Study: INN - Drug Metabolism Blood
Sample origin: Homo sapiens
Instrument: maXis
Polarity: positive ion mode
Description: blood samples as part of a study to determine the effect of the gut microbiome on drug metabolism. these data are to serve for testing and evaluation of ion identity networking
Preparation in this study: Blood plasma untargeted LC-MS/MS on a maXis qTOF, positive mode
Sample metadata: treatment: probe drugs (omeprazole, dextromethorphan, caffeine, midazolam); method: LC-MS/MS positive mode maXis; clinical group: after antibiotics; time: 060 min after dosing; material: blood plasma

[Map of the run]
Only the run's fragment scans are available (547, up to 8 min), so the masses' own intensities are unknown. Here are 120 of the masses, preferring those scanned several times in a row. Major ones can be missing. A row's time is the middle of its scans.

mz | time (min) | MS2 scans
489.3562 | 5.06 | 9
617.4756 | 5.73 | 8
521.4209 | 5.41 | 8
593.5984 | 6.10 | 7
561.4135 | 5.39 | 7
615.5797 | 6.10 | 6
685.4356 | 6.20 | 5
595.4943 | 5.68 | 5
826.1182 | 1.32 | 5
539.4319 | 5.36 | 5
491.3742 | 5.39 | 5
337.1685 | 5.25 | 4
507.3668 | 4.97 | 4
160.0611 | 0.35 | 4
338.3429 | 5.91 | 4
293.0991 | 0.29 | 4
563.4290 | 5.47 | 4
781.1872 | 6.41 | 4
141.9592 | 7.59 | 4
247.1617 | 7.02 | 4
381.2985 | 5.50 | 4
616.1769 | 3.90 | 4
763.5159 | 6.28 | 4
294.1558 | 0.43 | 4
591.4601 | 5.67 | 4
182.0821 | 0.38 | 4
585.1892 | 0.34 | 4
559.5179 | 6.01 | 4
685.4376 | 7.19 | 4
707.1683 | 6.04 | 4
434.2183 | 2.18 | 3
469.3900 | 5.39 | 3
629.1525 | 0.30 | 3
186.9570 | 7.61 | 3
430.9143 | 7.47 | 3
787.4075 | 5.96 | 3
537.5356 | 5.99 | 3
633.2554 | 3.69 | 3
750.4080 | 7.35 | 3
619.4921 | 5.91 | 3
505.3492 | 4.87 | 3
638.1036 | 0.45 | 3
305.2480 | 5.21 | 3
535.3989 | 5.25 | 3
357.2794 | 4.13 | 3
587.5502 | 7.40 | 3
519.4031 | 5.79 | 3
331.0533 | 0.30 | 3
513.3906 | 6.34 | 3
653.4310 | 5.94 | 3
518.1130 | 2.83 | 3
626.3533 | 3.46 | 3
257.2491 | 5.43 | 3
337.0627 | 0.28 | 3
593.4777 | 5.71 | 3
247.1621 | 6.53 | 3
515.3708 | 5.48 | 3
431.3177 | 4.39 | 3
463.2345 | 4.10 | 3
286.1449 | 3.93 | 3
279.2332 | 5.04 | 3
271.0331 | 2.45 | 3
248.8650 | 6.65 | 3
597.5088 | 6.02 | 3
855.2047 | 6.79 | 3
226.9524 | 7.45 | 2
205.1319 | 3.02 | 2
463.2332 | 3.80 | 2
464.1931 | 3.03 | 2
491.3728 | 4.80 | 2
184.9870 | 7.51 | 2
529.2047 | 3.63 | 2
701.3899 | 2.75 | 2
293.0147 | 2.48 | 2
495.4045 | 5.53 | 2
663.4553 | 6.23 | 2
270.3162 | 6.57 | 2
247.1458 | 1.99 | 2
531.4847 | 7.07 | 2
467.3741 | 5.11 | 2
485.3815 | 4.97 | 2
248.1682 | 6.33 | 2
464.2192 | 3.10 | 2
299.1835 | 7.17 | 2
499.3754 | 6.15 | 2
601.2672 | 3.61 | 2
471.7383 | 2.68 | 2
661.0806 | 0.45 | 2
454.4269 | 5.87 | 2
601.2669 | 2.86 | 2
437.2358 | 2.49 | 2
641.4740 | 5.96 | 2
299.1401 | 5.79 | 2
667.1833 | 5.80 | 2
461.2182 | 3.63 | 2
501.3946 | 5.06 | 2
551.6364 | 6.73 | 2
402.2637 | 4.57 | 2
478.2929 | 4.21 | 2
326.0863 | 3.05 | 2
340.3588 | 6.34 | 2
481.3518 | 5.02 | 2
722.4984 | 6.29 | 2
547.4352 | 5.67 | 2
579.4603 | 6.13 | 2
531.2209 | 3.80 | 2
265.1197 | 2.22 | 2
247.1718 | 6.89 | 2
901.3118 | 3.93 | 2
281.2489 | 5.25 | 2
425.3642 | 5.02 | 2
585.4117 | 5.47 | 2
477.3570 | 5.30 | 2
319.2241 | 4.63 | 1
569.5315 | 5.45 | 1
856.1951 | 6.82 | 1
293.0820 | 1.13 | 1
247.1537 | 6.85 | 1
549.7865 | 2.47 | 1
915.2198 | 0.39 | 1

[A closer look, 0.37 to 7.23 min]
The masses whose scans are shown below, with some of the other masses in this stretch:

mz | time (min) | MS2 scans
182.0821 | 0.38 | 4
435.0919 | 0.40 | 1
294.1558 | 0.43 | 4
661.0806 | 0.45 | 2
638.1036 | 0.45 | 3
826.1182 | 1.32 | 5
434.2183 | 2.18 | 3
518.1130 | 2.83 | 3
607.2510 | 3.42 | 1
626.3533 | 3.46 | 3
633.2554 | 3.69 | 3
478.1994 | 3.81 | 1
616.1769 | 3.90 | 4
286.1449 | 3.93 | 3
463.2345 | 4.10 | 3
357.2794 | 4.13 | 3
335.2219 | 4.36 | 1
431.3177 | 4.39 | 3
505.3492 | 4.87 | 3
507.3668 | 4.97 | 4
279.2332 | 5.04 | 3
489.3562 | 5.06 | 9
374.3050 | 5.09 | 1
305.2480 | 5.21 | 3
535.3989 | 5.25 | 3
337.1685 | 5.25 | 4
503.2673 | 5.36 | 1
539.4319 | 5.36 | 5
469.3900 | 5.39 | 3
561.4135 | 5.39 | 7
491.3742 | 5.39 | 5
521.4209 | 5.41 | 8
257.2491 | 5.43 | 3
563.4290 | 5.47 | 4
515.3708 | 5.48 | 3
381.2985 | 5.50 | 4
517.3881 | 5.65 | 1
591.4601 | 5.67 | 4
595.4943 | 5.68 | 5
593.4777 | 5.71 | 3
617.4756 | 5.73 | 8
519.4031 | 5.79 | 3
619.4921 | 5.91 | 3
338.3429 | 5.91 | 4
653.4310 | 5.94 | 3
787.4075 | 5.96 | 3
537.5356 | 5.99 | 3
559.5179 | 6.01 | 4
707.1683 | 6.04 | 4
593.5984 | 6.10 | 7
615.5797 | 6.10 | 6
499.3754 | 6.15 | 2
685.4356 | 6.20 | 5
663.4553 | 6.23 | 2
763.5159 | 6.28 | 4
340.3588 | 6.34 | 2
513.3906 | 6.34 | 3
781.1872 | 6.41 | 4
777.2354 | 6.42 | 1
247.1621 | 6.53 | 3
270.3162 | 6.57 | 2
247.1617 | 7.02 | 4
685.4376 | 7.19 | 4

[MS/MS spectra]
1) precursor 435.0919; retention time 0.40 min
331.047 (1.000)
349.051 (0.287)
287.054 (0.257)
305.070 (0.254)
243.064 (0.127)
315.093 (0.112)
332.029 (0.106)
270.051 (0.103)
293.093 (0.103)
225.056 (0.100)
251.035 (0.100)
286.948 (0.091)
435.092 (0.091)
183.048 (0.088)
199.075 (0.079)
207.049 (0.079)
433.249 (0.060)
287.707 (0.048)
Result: Formula candidates: C14H20N4O10P+ 0.08.

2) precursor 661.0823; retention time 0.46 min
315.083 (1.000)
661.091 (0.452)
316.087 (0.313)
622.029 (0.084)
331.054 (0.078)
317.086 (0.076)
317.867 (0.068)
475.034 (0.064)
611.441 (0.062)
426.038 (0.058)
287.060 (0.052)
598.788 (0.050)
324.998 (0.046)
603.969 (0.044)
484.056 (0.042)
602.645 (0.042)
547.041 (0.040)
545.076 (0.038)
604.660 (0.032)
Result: Formula candidates: C30H22NaO16+ 0.10.

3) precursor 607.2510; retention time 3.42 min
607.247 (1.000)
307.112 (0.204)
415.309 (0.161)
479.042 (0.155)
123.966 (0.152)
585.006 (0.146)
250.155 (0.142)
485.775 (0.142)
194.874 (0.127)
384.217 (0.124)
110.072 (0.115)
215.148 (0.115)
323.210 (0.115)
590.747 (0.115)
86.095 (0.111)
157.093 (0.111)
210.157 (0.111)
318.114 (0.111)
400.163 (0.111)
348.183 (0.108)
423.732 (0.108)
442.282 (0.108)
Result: Ion formula probably C33H36N4NaO6+. This ion alone may not settle the call. Estimated probability 0.71.
Annotated peaks: m/z 607.247 C33H36N4NaO6+ precursor; m/z 348.183 C19H26NO5+; m/z 318.114 C20H16NO3+; m/z 210.157 C9H21N3NaO+; m/z 157.093 C5H14N2NaO2+; m/z 110.072 C5H8N3+; m/z 86.095 C5H12N+

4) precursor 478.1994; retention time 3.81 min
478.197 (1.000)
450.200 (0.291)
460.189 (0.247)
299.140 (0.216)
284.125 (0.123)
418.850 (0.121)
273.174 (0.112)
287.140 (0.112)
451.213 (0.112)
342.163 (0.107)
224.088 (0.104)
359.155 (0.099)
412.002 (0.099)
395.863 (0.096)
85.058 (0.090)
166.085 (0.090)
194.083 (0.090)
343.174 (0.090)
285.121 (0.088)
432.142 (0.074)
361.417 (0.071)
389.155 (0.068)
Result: Mass differences fit H2O to 460.189, CO to 450.200. Formula candidates: C26H28N3O6+ 0.12.

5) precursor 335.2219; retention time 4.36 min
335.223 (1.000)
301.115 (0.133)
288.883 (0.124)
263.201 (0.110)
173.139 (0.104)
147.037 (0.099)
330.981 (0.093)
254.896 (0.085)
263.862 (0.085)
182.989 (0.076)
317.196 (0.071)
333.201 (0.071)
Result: Ion formula probably C18H32NaO4+. A better scan would help confirm this.

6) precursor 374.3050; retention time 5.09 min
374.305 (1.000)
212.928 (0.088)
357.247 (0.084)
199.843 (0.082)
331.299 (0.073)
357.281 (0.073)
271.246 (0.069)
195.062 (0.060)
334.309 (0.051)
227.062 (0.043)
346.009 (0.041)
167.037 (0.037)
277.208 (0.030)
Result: Ion formula C22H41NNaO2+; adduct and structure open. This ion alone may not settle the call.

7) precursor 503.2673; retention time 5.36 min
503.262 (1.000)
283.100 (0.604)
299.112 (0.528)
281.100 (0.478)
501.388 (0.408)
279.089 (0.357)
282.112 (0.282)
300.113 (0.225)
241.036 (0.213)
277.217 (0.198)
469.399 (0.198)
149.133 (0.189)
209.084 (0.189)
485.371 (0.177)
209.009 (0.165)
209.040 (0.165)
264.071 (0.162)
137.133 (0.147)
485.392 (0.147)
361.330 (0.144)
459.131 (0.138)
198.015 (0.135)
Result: By mass alone: 149.133 C11H17+, 137.133 C10H17+.

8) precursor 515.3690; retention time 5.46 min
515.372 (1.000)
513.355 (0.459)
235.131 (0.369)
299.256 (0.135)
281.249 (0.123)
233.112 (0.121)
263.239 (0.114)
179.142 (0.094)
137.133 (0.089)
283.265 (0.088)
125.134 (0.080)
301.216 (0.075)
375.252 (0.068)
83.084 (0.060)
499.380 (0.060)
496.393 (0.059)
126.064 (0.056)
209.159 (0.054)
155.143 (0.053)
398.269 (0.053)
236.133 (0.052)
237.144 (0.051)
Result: By mass alone: 125.134 C9H17+, 83.084 C6H11+.

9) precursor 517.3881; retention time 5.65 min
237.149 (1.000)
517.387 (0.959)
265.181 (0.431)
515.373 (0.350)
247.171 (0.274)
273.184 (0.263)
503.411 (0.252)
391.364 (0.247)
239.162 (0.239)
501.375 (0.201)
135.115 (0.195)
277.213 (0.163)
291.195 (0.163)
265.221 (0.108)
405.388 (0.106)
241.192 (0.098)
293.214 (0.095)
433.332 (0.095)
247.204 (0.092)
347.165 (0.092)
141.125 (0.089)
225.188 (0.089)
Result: Ion formula probably C30H54NaO5+. This ion alone may not settle the call. Estimated probability 0.64.
Annotated peaks: m/z 517.387 C30H54NaO5+ precursor; m/z 293.214 C18H29O3+; m/z 265.181 C16H25O3+; m/z 247.171 C16H23O2+

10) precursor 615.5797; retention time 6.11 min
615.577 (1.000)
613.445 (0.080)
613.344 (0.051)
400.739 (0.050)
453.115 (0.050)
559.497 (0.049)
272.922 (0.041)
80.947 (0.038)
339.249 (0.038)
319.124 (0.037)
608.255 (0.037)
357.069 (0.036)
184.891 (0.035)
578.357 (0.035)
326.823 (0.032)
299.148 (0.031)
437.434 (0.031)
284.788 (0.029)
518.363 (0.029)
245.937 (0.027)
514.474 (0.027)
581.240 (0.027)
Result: Ion formula probably C38H76N2NaO2+. This ion alone may not settle the call.

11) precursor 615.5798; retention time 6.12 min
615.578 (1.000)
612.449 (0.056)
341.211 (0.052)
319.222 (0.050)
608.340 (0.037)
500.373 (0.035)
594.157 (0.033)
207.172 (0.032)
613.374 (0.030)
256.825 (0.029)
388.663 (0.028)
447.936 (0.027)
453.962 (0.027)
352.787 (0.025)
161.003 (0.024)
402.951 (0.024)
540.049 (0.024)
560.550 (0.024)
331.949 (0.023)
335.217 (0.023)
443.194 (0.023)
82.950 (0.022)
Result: Ion formula probably C38H76N2NaO2+. This ion alone may not settle the call.

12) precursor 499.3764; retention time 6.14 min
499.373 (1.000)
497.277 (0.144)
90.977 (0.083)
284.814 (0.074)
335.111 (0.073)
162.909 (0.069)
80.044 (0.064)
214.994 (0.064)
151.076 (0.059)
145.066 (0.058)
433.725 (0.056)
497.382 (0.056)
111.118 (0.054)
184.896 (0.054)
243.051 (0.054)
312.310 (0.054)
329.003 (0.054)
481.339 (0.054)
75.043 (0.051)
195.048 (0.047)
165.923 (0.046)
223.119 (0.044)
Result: By mass alone: 111.118 C8H15+, 75.043 C3H7O2+.

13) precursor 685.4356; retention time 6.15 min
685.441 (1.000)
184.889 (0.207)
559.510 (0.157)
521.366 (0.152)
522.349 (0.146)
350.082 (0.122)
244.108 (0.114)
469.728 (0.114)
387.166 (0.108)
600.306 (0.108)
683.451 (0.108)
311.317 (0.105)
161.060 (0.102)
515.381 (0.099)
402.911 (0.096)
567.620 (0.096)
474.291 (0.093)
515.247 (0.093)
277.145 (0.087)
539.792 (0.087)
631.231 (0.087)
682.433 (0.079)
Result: Ion formula probably C42H63NaO4P+. This ion alone may not settle the call.

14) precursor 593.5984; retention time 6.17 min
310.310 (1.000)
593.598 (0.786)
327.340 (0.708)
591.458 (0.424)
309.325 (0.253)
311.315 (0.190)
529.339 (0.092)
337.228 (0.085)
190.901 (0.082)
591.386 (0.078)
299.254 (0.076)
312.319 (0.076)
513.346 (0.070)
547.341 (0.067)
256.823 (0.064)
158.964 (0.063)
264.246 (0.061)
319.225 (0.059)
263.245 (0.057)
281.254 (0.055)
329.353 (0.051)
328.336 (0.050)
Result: Ion formula probably C38H77N2O2+. Estimated probability 0.63.
Chance of each structure for C38H76N2O2 [M+H]+: CCCCCCCCCCCCCCCCCC(=O)NCCNC(=O)CCCCCCCCCCCCCCCCC: 39%; CC(C)CCCCCCCCCCCCCCC(=O)NCCNC(=O)CCCCCCCCCCCCCCC(C)C: 6%; something else: 55%
Annotated peaks: m/z 593.598 C38H77N2O2+ precursor; m/z 329.353 C20H45N2O+; m/z 327.340 C20H43N2O+; m/z 310.310 C20H40NO+; m/z 309.325 C20H41N2+

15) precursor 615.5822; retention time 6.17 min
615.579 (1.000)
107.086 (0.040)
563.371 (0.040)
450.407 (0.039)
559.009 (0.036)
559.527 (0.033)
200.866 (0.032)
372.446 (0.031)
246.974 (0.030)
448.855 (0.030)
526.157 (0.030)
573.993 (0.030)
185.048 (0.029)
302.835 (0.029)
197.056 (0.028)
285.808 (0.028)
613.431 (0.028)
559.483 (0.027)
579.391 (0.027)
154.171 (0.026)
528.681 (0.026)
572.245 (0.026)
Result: Ion formula C38H76N2NaO2+; adduct and structure open. This ion alone may not settle the call.

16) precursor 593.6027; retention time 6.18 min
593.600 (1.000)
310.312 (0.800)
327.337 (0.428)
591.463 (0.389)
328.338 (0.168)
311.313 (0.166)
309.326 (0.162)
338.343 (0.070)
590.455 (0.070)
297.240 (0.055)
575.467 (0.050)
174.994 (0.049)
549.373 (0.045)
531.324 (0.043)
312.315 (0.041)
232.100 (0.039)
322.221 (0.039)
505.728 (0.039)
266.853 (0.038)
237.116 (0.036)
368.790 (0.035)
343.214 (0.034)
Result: Ion formula probably C38H77N2O2+. Estimated probability 0.56.
Chance of each structure for C38H76N2O2 [M+H]+: CCCCCCCCCCCCCCCCCC(=O)NCCNC(=O)CCCCCCCCCCCCCCCCC: 39%; something else: 61%
Annotated peaks: m/z 593.600 C38H77N2O2+ precursor; m/z 338.343 C22H44NO+; m/z 327.337 C20H43N2O+; m/z 310.312 C20H40NO+; m/z 309.326 C20H41N2+

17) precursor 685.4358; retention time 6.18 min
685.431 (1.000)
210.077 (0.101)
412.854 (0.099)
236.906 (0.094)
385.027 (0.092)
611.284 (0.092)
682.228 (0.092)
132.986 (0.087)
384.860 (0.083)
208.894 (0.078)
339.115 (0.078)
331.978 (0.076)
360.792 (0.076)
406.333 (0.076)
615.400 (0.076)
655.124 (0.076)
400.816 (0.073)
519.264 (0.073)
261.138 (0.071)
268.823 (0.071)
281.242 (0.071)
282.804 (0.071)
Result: Ion formula C42H63NaO4P+; adduct and structure open. This ion alone may not settle the call.

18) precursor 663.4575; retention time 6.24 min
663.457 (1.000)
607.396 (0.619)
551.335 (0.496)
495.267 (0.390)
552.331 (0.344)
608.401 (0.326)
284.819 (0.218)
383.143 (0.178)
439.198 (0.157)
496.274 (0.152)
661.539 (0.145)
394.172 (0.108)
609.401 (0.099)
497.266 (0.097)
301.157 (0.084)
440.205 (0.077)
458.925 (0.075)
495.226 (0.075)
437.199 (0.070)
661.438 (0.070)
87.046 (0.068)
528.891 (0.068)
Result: C42H63O4P, [M+H]+: Tris(2,4-di-tert-butylphenyl)phosphate or an isomer (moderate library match). CC(C)(C)c1ccc(OP(=O)(Oc2ccc(C(C)(C)C)cc2C(C)(C)C)Oc2ccc(C(C)(C)C)cc2C(C)(C)C)c(C(C)(C)C)c1.
Annotated peaks: m/z 663.457 C42H64O4P+ precursor; m/z 607.396 C38H56O4P+ (loss of C4H8); m/z 551.335 C34H48O4P+; m/z 495.267 C30H40O4P+; m/z 383.143 C22H24O4P+

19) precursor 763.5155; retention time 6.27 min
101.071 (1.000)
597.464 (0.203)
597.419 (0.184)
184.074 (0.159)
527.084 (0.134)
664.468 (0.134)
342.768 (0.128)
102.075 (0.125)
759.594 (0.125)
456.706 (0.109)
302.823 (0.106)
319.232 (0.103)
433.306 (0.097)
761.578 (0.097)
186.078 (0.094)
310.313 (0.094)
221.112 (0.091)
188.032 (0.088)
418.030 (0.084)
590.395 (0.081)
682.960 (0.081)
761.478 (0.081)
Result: Ion formula probably C42H77NaO8P+. This ion alone may not settle the call. Much of the strong signal is not assigned to this ion.

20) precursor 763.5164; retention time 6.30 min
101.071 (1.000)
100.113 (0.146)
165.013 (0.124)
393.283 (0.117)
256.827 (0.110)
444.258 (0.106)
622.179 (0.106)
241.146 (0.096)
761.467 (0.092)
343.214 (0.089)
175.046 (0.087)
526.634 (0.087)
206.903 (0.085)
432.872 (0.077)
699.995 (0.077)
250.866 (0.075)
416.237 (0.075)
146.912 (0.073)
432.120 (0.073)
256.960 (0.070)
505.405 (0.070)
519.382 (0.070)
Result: Ion formula probably C42H77NaO8P+. This ion alone may not settle the call. Much of the strong signal is not assigned to this ion.

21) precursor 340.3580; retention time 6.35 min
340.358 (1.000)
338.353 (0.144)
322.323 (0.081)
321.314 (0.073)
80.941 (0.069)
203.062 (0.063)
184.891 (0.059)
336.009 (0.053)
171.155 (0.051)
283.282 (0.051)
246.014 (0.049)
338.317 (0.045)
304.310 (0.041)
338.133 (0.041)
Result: Ion formula probably C22H46NO+. A better scan would help confirm this.

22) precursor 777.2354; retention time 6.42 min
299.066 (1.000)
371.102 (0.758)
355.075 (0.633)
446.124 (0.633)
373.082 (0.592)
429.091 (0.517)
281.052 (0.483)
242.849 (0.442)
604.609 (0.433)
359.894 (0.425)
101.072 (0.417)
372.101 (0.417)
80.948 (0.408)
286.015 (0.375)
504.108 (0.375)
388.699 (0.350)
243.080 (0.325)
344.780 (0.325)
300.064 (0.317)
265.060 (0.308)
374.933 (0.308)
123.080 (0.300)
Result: Reads as siloxane background ion. A better scan would help confirm this. Estimated probability 0.93.

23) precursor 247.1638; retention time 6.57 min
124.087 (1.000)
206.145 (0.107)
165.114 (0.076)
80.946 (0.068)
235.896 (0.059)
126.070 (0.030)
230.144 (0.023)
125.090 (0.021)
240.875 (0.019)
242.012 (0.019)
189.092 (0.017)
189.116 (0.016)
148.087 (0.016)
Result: Ion formula probably C12H19N6+. A better scan would help confirm this. Estimated probability 0.86.
Annotated peaks: m/z 165.114 C8H13N4+ (loss of C4H6N2); m/z 124.087 C6H10N3+

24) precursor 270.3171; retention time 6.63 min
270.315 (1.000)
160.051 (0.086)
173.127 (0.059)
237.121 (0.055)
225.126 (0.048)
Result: Ion formula probably C18H40N+.

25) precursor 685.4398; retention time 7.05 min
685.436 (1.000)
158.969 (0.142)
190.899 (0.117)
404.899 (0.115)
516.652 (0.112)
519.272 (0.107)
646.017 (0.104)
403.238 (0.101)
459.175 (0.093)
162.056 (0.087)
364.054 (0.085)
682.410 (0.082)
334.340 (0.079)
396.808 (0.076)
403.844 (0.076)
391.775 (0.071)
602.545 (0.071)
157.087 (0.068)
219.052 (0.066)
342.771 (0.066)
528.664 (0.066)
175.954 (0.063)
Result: Reads as siloxane background ion. A better scan would help confirm this. Estimated probability 0.84.

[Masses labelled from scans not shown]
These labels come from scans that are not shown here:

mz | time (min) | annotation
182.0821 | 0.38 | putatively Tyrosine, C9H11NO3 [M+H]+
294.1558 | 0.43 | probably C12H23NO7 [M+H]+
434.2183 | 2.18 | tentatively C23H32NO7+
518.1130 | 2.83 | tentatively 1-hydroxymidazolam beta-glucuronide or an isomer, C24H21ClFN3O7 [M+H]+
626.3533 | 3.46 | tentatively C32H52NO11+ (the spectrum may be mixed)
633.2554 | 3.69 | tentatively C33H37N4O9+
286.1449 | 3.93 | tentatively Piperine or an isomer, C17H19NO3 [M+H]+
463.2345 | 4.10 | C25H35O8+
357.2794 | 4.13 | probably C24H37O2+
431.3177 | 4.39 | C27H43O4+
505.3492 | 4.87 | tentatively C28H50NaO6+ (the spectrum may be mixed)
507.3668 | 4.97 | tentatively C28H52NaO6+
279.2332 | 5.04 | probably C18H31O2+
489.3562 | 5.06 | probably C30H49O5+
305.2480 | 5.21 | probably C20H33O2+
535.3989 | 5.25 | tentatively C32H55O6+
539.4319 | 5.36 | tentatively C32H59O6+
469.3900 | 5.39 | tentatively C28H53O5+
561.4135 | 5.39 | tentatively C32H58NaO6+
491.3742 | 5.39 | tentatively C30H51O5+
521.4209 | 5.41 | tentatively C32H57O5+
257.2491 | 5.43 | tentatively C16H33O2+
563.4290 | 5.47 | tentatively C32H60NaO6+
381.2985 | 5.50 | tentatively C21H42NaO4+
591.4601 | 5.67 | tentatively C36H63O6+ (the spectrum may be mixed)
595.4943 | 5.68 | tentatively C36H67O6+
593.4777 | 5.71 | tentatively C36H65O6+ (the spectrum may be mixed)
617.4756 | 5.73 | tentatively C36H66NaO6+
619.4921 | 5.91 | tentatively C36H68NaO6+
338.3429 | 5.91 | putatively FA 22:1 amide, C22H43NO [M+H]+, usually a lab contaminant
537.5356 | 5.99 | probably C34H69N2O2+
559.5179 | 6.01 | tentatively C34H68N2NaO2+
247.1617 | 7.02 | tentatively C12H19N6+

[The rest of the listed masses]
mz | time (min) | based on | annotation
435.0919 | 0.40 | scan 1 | not assigned
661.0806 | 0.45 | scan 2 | not assigned
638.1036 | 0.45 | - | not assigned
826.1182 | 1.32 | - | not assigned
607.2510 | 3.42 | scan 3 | tentatively C33H36N4NaO6+
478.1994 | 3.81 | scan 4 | not assigned
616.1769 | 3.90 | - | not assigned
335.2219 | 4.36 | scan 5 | tentatively C18H32NaO4+
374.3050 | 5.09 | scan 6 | probably C22H41NNaO2+
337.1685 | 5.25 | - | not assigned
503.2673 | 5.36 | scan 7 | not assigned
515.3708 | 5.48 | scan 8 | not assigned
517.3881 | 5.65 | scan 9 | tentatively C30H54NaO5+
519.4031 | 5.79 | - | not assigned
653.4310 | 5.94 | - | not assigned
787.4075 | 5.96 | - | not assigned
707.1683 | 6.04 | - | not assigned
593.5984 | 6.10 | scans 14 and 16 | tentatively C38H77N2O2+
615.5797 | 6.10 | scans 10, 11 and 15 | tentatively C38H76N2NaO2+
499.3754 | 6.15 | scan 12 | not assigned
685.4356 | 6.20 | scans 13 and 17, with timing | probably [M+Na]+ of the molecule that gives 663.4553 (tentatively Tris(2,4-di-tert-butylphenyl)phosphate or an isomer), usually a lab contaminant
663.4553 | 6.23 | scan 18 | tentatively Tris(2,4-di-tert-butylphenyl)phosphate or an isomer, C42H63O4P [M+H]+, usually a lab contaminant
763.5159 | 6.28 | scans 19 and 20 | tentatively C42H77NaO8P+ (the spectrum may be mixed)
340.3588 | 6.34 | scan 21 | tentatively C22H46NO+
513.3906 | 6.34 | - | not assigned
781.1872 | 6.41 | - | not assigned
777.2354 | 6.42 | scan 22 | probably a siloxane background ion
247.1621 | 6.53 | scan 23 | tentatively C12H19N6+
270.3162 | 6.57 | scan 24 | tentatively C18H40N+
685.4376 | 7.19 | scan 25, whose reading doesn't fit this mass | not assigned

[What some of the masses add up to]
- At 6.23 min, 2 masses probably come from one molecule, tentatively Tris(2,4-di-tert-butylphenyl)phosphate or an isomer (C42H63O4P), usually a lab contaminant: 663.4553 [M+H]+ and 685.4356 [M+Na]+.